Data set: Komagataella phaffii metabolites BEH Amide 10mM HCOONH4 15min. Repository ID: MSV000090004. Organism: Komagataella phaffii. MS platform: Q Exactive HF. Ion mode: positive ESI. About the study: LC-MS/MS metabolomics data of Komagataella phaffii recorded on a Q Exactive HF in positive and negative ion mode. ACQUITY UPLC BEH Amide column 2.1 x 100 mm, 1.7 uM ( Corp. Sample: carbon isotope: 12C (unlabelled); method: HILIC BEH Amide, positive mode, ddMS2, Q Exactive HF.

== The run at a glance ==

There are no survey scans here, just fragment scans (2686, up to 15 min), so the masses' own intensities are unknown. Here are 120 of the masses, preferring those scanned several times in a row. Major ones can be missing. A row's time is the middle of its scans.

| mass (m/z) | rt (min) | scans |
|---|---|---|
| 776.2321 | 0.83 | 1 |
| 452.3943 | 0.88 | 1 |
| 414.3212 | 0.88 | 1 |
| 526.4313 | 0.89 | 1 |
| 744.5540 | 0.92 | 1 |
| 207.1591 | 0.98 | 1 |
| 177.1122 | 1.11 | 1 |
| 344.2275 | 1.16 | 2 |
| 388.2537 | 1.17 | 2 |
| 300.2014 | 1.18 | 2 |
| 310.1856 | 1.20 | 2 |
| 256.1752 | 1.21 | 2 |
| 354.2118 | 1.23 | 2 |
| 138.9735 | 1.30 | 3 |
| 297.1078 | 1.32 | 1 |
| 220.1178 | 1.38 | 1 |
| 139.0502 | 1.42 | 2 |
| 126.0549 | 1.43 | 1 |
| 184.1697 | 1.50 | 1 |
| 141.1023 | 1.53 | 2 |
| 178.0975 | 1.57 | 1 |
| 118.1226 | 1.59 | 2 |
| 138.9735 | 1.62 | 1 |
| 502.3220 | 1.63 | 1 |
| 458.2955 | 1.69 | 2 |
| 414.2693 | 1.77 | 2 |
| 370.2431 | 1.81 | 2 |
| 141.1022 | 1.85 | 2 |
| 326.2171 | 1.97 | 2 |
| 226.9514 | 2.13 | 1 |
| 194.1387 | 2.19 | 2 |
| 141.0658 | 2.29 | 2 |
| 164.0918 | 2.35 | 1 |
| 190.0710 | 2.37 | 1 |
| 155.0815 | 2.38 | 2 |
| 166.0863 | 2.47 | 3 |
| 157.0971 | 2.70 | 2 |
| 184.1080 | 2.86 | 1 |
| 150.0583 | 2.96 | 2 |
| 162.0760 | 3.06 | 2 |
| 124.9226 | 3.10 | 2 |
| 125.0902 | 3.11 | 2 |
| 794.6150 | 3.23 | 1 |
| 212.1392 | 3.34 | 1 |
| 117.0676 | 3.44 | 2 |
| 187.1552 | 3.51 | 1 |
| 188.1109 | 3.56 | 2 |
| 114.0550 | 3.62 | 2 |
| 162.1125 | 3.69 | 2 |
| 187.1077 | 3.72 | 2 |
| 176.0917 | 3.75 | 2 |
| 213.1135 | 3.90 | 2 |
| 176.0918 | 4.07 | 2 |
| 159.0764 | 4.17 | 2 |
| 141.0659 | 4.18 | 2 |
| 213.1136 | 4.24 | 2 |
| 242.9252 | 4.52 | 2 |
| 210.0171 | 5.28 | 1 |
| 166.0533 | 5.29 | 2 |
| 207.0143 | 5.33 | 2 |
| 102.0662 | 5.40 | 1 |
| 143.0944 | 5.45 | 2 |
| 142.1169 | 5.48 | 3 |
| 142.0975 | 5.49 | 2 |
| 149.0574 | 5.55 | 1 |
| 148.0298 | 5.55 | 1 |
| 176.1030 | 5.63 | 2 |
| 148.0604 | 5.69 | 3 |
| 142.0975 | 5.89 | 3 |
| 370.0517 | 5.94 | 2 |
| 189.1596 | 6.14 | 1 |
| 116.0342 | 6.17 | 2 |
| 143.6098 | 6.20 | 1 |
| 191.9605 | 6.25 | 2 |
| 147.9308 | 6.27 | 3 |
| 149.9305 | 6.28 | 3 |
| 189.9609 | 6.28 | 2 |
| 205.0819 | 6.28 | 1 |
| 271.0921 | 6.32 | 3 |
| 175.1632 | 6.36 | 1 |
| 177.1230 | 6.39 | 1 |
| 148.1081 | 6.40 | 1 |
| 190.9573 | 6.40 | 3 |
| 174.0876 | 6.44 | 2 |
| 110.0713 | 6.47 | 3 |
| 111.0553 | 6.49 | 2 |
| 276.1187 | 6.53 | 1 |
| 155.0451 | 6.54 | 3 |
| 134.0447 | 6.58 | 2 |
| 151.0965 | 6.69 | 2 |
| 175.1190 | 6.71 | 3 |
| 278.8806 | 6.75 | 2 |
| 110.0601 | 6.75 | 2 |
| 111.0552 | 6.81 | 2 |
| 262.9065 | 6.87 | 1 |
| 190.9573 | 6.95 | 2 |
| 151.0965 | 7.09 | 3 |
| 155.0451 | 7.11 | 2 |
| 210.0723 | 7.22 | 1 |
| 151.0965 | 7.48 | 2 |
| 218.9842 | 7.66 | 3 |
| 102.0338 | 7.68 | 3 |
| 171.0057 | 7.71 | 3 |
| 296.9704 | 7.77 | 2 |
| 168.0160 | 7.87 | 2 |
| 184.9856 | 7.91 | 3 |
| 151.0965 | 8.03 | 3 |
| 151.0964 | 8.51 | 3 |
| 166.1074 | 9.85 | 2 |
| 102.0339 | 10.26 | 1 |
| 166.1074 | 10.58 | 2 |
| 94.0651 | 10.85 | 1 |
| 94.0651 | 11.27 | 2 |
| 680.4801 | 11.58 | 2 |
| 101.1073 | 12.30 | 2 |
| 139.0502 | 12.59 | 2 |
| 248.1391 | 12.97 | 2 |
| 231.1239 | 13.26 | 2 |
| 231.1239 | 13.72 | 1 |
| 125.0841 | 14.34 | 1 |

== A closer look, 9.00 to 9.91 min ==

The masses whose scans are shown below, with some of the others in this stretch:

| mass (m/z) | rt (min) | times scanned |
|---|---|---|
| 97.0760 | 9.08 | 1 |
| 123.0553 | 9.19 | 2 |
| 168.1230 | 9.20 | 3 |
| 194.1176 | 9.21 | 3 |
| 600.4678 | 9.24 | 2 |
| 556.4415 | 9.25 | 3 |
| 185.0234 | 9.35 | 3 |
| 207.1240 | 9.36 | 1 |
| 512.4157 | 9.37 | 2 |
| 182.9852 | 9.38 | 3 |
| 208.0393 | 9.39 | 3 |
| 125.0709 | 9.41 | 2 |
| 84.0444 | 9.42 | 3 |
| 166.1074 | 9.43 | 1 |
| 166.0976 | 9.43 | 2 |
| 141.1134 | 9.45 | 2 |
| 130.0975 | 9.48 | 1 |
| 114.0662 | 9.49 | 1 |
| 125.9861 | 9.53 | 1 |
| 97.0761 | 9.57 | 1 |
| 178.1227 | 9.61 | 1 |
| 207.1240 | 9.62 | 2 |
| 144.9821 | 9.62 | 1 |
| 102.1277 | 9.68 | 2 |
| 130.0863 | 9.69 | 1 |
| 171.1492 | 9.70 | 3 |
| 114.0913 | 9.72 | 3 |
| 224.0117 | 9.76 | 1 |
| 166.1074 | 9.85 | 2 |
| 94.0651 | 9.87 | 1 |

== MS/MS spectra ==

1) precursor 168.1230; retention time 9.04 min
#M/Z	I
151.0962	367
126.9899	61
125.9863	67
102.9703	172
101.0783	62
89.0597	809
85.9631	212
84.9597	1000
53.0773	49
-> Ion formula C6H18NO4+; adduct and structure open. Much of the strong signal is not assigned to this ion.

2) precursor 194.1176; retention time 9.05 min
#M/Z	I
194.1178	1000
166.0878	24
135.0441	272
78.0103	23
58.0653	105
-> Ion C11H16NO2+, likely [M+H]+ of C11H15NO2; structure open. Estimated probability 0.93.
Annotated peaks:
- 58.0653 = C3H8N+
- 135.0441 = C8H7O2+
- 194.1178 = C11H16NO2+ precursor
Chance of each structure for C11H15NO2 [M+H]+:
- 1,3-Benzodioxolylbutanamine, CCC(N)Cc1ccc2c(c1)OCO2, p=0.14
- not listed, p=0.86

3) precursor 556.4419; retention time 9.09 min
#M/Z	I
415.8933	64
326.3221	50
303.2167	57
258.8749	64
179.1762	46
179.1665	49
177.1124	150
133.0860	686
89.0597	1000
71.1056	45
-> Tentatively Octaethylene glycol monododecyl ether, CCCCCCCCCCCCOCCOCCOCCOCCOCCOCCOCCOCCO or a related isomer (C28H58O9, [M+NH4]+). Estimated probability 0.52. Likely class: Organooxygen compounds.
Annotated peaks:
- 89.0597 = C4H9O2+
- 133.0860 = C6H13O3+
- 177.1124 = C8H17O4+
- 303.2167 = C16H31O5+
Chance of each structure for C28H58O9 [M+NH4]+:
- Octaethylene glycol monododecyl ether, CCCCCCCCCCCCOCCOCCOCCOCCOCCOCCOCCOCCO, p=0.44
- not listed, p=0.56

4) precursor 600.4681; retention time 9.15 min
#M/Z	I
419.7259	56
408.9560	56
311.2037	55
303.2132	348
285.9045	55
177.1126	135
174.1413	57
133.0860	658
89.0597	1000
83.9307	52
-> Tentatively Polidocanol, CCCCCCCCCCCCOCCOCCOCCOCCOCCOCCOCCOCCOCCO or a related isomer (C30H62O10, [M+NH4]+). This spectrum alone may not be enough to confirm it. Estimated probability 0.52.
Annotated peaks:
- 89.0597 = C4H9O2+
- 133.0860 = C6H13O3+
- 177.1126 = C8H17O4+

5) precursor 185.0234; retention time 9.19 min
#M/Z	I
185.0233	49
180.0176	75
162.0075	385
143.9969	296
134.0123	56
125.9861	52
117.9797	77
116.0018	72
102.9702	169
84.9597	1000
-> Likely calcium adduct ion: CaC5H9N2O3+. Estimated probability 0.93.

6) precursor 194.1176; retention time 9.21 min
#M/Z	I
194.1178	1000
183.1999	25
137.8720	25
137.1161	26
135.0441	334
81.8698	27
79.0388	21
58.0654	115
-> Ion C11H16NO2+, likely [M+H]+ of C11H15NO2; structure open. Estimated probability 0.96.
Annotated peaks:
- 58.0654 = C3H8N+
- 135.0441 = C8H7O2+
- 194.1178 = C11H16NO2+ precursor
Chance of each structure for C11H15NO2 [M+H]+:
- 1,3-Benzodioxolylbutanamine, CCC(N)Cc1ccc2c(c1)OCO2, p=0.12
- not listed, p=0.88

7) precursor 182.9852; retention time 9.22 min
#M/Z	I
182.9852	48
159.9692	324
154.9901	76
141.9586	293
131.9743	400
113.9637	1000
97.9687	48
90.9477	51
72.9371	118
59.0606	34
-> Likely inorganic or metal-containing ion. Estimated probability 0.80.

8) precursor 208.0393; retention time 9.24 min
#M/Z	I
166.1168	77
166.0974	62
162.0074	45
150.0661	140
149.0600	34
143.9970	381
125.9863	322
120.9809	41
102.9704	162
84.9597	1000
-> Likely calcium adduct ion: CaC7H10N3O2+. Estimated probability 0.80.

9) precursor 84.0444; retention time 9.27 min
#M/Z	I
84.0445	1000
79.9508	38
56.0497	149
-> Ion formula C4H6NO+; adduct and structure open. Possibly formed in the source. Estimated probability 0.93.
Annotated peaks:
- 56.0497 = C3H6N+
- 84.0445 = C4H6NO+ precursor

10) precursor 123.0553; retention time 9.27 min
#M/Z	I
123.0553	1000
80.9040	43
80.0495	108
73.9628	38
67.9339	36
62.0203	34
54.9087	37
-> Tentatively Nicotinamide, NC(=O)c1cccnc1 (C6H6N2O, [M+H]+).

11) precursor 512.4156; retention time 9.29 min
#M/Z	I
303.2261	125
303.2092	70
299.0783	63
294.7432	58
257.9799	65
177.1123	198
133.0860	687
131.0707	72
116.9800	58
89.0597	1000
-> Tentatively Dodecylheptaglycol, CCCCCCCCCCCCOCCOCCOCCOCCOCCOCCOCCO or a related isomer (C26H54O8, [M+NH4]+). Estimated probability 0.51.
Annotated peaks:
- 89.0597 = C4H9O2+
- 131.0707 = C6H11O3+
- 133.0860 = C6H13O3+
- 177.1123 = C8H17O4+
Chance of each structure for C26H54O8 [M+NH4]+:
- Dodecylheptaglycol, CCCCCCCCCCCCOCCOCCOCCOCCOCCOCCOCCO, p=0.33
- not listed, p=0.67

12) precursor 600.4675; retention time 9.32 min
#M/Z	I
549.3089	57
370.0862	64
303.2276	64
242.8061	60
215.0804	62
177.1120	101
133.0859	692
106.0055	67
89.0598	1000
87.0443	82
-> [M+NH4]+ of C30H62O10: Polidocanol, CCCCCCCCCCCCOCCOCCOCCOCCOCCOCCOCCOCCOCCO, or an isomer much like it. Estimated probability 0.96.
Annotated peaks:
- 87.0443 = C4H7O2+
- 89.0598 = C4H9O2+
- 133.0859 = C6H13O3+
- 177.1120 = C8H17O4+
Chance of each structure for C30H62O10 [M+NH4]+:
- Polidocanol, CCCCCCCCCCCCOCCOCCOCCOCCOCCOCCOCCOCCOCCO, p=0.43
- not listed, p=0.57

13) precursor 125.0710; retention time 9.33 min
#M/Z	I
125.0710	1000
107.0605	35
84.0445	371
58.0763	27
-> Ion formula C6H9N2O+; adduct and structure open. Estimated probability 0.99.
Annotated peaks:
- 84.0445 = C4H6NO+
- 107.0605 = C6H7N2+
- 125.0710 = C6H9N2O+ precursor

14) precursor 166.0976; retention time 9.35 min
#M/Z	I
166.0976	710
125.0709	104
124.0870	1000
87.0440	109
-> Ion C8H12N3O+, likely [M+H]+ of C8H11N3O; structure open. Estimated probability 0.83.
Annotated peaks:
- 124.0870 = C6H10N3+
- 125.0709 = C6H9N2O+
- 166.0976 = C8H12N3O+ precursor

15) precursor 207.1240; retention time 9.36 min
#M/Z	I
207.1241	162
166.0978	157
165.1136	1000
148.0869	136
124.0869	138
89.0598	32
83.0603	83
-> Ion C10H15N4O+, likely [M+H]+ of C10H14N4O; structure open. Estimated probability 0.80.
Annotated peaks:
- 83.0603 = C4H7N2+
- 124.0869 = C6H10N3+
- 148.0869 = C8H10N3+
- 165.1136 = C8H13N4+
- 166.0978 = C8H12N3O+
- 207.1241 = C10H15N4O+ precursor

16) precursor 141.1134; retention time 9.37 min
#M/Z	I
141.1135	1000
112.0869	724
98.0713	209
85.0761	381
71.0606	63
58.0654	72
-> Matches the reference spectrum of Methenamine. Formula C6H12N4, ion [M+H]+, structure C1N2CN3CN1CN(C2)C3.
Annotated peaks:
- 58.0654 = C3H8N+
- 71.0606 = C3H7N2+
- 85.0761 = C4H9N2+
- 98.0713 = C4H8N3+
- 112.0869 = C5H10N3+
- 141.1135 = C6H13N4+ precursor

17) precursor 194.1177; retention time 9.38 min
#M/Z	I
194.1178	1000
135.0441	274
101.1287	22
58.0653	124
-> Ion C11H16NO2+, likely [M+H]+ of C11H15NO2; structure open. Estimated probability 0.93.
Annotated peaks:
- 58.0653 = C3H8N+
- 135.0441 = C8H7O2+
- 194.1178 = C11H16NO2+ precursor
Chance of each structure for C11H15NO2 [M+H]+:
- 1,3-Benzodioxolylbutanamine, CCC(N)Cc1ccc2c(c1)OCO2, p=0.27
- 3-[[ethyl(methyl)amino]methyl]benzoic acid, CCN(C)Cc1cccc(C(=O)O)c1, p=0.04
- not listed, p=0.69

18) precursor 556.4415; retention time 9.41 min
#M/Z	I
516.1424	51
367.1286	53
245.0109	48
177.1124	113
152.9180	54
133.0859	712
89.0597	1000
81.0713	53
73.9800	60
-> Tentatively Octaethylene glycol monododecyl ether, CCCCCCCCCCCCOCCOCCOCCOCCOCCOCCOCCOCCO or a related isomer (C28H58O9, [M+NH4]+). Estimated probability 0.52. Likely class: Organooxygen compounds.
Annotated peaks:
- 89.0597 = C4H9O2+
- 133.0859 = C6H13O3+
- 177.1124 = C8H17O4+
Chance of each structure for C28H58O9 [M+NH4]+:
- Octaethylene glycol monododecyl ether, CCCCCCCCCCCCOCCOCCOCCOCCOCCOCCOCCOCCO, p=0.42
- not listed, p=0.58

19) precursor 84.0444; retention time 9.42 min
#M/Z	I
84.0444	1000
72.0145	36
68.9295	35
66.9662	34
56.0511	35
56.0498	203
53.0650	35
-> Tentative composition C4H6NO+. Estimated probability 0.68.
Annotated peaks:
- 56.0498 = C3H6N+
- 84.0444 = C4H6NO+ precursor

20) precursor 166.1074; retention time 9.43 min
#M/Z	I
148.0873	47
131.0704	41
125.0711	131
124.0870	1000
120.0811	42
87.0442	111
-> Fragments with one fitting formula: 124.0870 C6H10N3+. No formula scored well. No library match.

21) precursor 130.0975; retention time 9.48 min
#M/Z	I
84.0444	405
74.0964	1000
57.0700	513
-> Ion formula C5H12N3O+; adduct and structure open. Estimated probability 0.98.
Annotated peaks:
- 57.0700 = C4H9+
- 74.0964 = C4H12N+
- 84.0444 = C4H6NO+

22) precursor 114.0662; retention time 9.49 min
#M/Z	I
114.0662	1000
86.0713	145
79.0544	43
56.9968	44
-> Ion C4H8N3O+, likely [M+H]+ of C4H7N3O; structure open. Estimated probability 0.98.
Annotated peaks:
- 86.0713 = C3H8N3+
- 114.0662 = C4H8N3O+ precursor
Chance of each structure for C4H7N3O [M+H]+:
- Creatinine, CN1CC(=O)NC1=N, p=0.23
- not listed, p=0.77

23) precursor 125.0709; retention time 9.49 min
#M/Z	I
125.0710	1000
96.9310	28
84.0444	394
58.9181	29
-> Ion formula C6H9N2O+; adduct and structure open. Estimated probability 0.99.
Annotated peaks:
- 84.0444 = C4H6NO+
- 125.0710 = C6H9N2O+ precursor

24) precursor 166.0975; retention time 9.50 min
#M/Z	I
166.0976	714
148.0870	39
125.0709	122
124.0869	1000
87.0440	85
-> Ion C8H12N3O+, likely [M+H]+ of C8H11N3O; structure open. Estimated probability 0.99.
Annotated peaks:
- 124.0869 = C6H10N3+
- 125.0709 = C6H9N2O+
- 166.0976 = C8H12N3O+ precursor
Chance of each structure for C8H11N3O [M+H]+:
- N-(4,6-dimethylpyrimidin-2-yl)acetamide, CC(=O)Nc1nc(C)cc(C)n1, p=0.05
- N-(2,5-dimethylpyrimidin-4-yl)acetamide, CC(=O)Nc1nc(C)ncc1C (in silico), p=0.05
- not listed, p=0.90

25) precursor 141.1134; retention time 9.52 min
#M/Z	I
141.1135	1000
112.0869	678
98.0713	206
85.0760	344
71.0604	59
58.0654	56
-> Level 2: Methenamine | C6H12N4 | [M+H]+ | C1N2CN3CN1CN(C2)C3.
Annotated peaks:
- 58.0654 = C3H8N+
- 71.0604 = C3H7N2+
- 85.0760 = C4H9N2+
- 98.0713 = C4H8N3+
- 112.0869 = C5H10N3+
- 141.1135 = C6H13N4+ precursor

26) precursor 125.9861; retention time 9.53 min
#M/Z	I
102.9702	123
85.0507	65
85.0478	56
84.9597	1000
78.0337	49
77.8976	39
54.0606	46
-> Likely calcium adduct ion: CaC3H4NO2+. Estimated probability 0.85.

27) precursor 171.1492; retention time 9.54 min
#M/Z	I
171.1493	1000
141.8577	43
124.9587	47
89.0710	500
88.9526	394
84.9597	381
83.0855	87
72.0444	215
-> Ion C9H19N2O+, likely [M+H]+ of C9H18N2O; structure open. Estimated probability 0.95.
Annotated peaks:
- 72.0444 = C3H6NO+
- 83.0855 = C6H11+
- 89.0710 = C3H9N2O+
- 171.1493 = C9H19N2O+ precursor
Chance of each structure for C9H18N2O [M+H]+:
- 3-Cyclohexyl-1,1-dimethylurea, CN(C)C(=O)NC1CCCCC1, p=0.07
- 1-amino-3-(cyclohexylamino)propan-2-one, NCC(=O)CNC1CCCCC1 (in silico), p=0.03
- not listed, p=0.90

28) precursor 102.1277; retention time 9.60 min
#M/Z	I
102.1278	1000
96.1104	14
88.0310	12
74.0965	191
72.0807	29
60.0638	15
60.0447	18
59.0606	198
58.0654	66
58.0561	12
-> Ion formula C6H16N+; adduct and structure open. Estimated probability 0.97.
Annotated peaks:
- 58.0654 = C3H8N+
- 72.0807 = C4H10N+
- 74.0965 = C4H12N+
- 102.1278 = C6H16N+ precursor

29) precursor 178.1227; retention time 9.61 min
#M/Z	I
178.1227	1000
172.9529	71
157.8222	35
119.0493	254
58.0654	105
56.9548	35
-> Ion C11H16NO+, likely [M+H]+ of C11H15NO; structure open. Estimated probability 0.94.
Annotated peaks:
- 58.0654 = C3H8N+
- 119.0493 = C8H7O+
- 178.1227 = C11H16NO+ precursor

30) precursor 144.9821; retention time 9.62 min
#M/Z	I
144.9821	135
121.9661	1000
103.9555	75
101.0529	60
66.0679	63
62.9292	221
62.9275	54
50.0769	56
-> Likely inorganic or metal-containing ion. Estimated probability 0.80.

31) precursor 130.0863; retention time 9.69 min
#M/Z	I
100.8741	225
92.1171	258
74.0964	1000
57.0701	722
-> Ion C6H12NO2+, likely [M+H]+ of C6H11NO2; structure open. Estimated probability 0.85.
Annotated peaks:
- 57.0701 = C4H9+
- 74.0964 = C4H12N+

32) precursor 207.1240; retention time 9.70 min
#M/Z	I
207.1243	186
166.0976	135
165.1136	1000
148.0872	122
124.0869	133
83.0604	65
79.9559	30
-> Ion C10H15N4O+, likely [M+H]+ of C10H14N4O; structure open. Estimated probability 0.80.
Annotated peaks:
- 83.0604 = C4H7N2+
- 124.0869 = C6H10N3+
- 148.0872 = C8H10N3+
- 165.1136 = C8H13N4+
- 166.0976 = C8H12N3O+
- 207.1243 = C10H15N4O+ precursor

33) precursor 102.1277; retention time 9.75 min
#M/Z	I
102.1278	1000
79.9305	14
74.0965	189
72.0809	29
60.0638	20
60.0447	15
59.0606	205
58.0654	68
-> Ion formula C6H16N+; adduct and structure open. Estimated probability 0.97.
Annotated peaks:
- 58.0654 = C3H8N+
- 72.0809 = C4H10N+
- 74.0965 = C4H12N+
- 102.1278 = C6H16N+ precursor

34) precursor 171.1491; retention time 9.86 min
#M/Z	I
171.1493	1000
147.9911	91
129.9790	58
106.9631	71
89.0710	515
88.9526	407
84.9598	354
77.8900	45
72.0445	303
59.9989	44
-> Ion C9H19N2O+, likely [M+H]+ of C9H18N2O; structure open.

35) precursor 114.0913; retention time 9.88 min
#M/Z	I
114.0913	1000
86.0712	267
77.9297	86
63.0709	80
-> Tentative composition C6H12NO+.

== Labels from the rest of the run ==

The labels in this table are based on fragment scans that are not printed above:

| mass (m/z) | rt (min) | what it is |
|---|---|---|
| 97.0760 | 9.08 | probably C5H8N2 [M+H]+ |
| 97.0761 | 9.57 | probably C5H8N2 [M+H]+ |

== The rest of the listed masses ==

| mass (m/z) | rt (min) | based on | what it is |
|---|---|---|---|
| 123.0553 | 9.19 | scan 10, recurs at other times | tentatively Nicotinamide, C6H6N2O [M+H]+ (perhaps background, or a peak's tail) |
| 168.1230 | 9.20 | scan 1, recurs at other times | probably C6H18NO4+ (the spectrum may be mixed) (perhaps background, or a peak's tail) |
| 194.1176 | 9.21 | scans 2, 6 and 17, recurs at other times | probably C11H15NO2 [M+H]+ (perhaps background, or a peak's tail) |
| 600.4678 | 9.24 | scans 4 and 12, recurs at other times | Polidocanol or an isomer, C30H62O10 [M+NH4]+, usually a lab contaminant (perhaps background, or a peak's tail) |
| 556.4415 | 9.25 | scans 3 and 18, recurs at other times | tentatively Octaethylene glycol monododecyl ether or an isomer, C28H58O9 [M+NH4]+, usually a lab contaminant (perhaps background, or a peak's tail) |
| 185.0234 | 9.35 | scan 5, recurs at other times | probably a calcium adduct ion (perhaps background, or a peak's tail) |
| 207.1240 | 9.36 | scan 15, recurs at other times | probably C10H14N4O [M+H]+ (perhaps background, or a peak's tail) |
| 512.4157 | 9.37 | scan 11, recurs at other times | tentatively Dodecylheptaglycol or an isomer, C26H54O8 [M+NH4]+, usually a lab contaminant (perhaps background, or a peak's tail) |
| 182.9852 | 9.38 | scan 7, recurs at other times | probably an inorganic or metal-containing ion (perhaps background, or a peak's tail) |
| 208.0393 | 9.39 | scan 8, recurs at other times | probably a calcium adduct ion (perhaps background, or a peak's tail) |
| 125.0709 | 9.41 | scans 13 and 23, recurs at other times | C6H9N2O+ (perhaps background, or a peak's tail) |
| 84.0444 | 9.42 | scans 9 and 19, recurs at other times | probably C4H6NO+ (perhaps background, or a peak's tail) |
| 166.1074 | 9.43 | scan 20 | not assigned |
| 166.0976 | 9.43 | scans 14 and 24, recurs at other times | probably C8H11N3O [M+H]+ (perhaps background, or a peak's tail) |
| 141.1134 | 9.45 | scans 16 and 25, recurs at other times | putatively Methenamine, C6H12N4 [M+H]+, usually a lab contaminant (perhaps background, or a peak's tail) |
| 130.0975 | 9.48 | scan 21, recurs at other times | C5H12N3O+ (perhaps background, or a peak's tail) |
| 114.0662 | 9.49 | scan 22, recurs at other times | probably C4H7N3O [M+H]+ (perhaps background, or a peak's tail) |
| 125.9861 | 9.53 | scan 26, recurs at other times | probably a calcium adduct ion (perhaps background, or a peak's tail) |
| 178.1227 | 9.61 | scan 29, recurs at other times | probably C11H15NO [M+H]+ (perhaps background, or a peak's tail) |
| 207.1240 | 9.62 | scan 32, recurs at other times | probably C10H14N4O [M+H]+ (perhaps background, or a peak's tail) |
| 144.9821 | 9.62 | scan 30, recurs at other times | probably an inorganic or metal-containing ion (perhaps background, or a peak's tail) |
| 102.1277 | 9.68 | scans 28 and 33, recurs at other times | C6H16N+ (perhaps background, or a peak's tail) |
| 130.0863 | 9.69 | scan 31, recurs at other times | probably C6H11NO2 [M+H]+ (perhaps background, or a peak's tail) |
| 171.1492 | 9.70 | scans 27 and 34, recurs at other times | probably C9H18N2O [M+H]+ (perhaps background, or a peak's tail) |
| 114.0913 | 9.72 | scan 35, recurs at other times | tentatively C6H12NO+ (perhaps background, or a peak's tail) |
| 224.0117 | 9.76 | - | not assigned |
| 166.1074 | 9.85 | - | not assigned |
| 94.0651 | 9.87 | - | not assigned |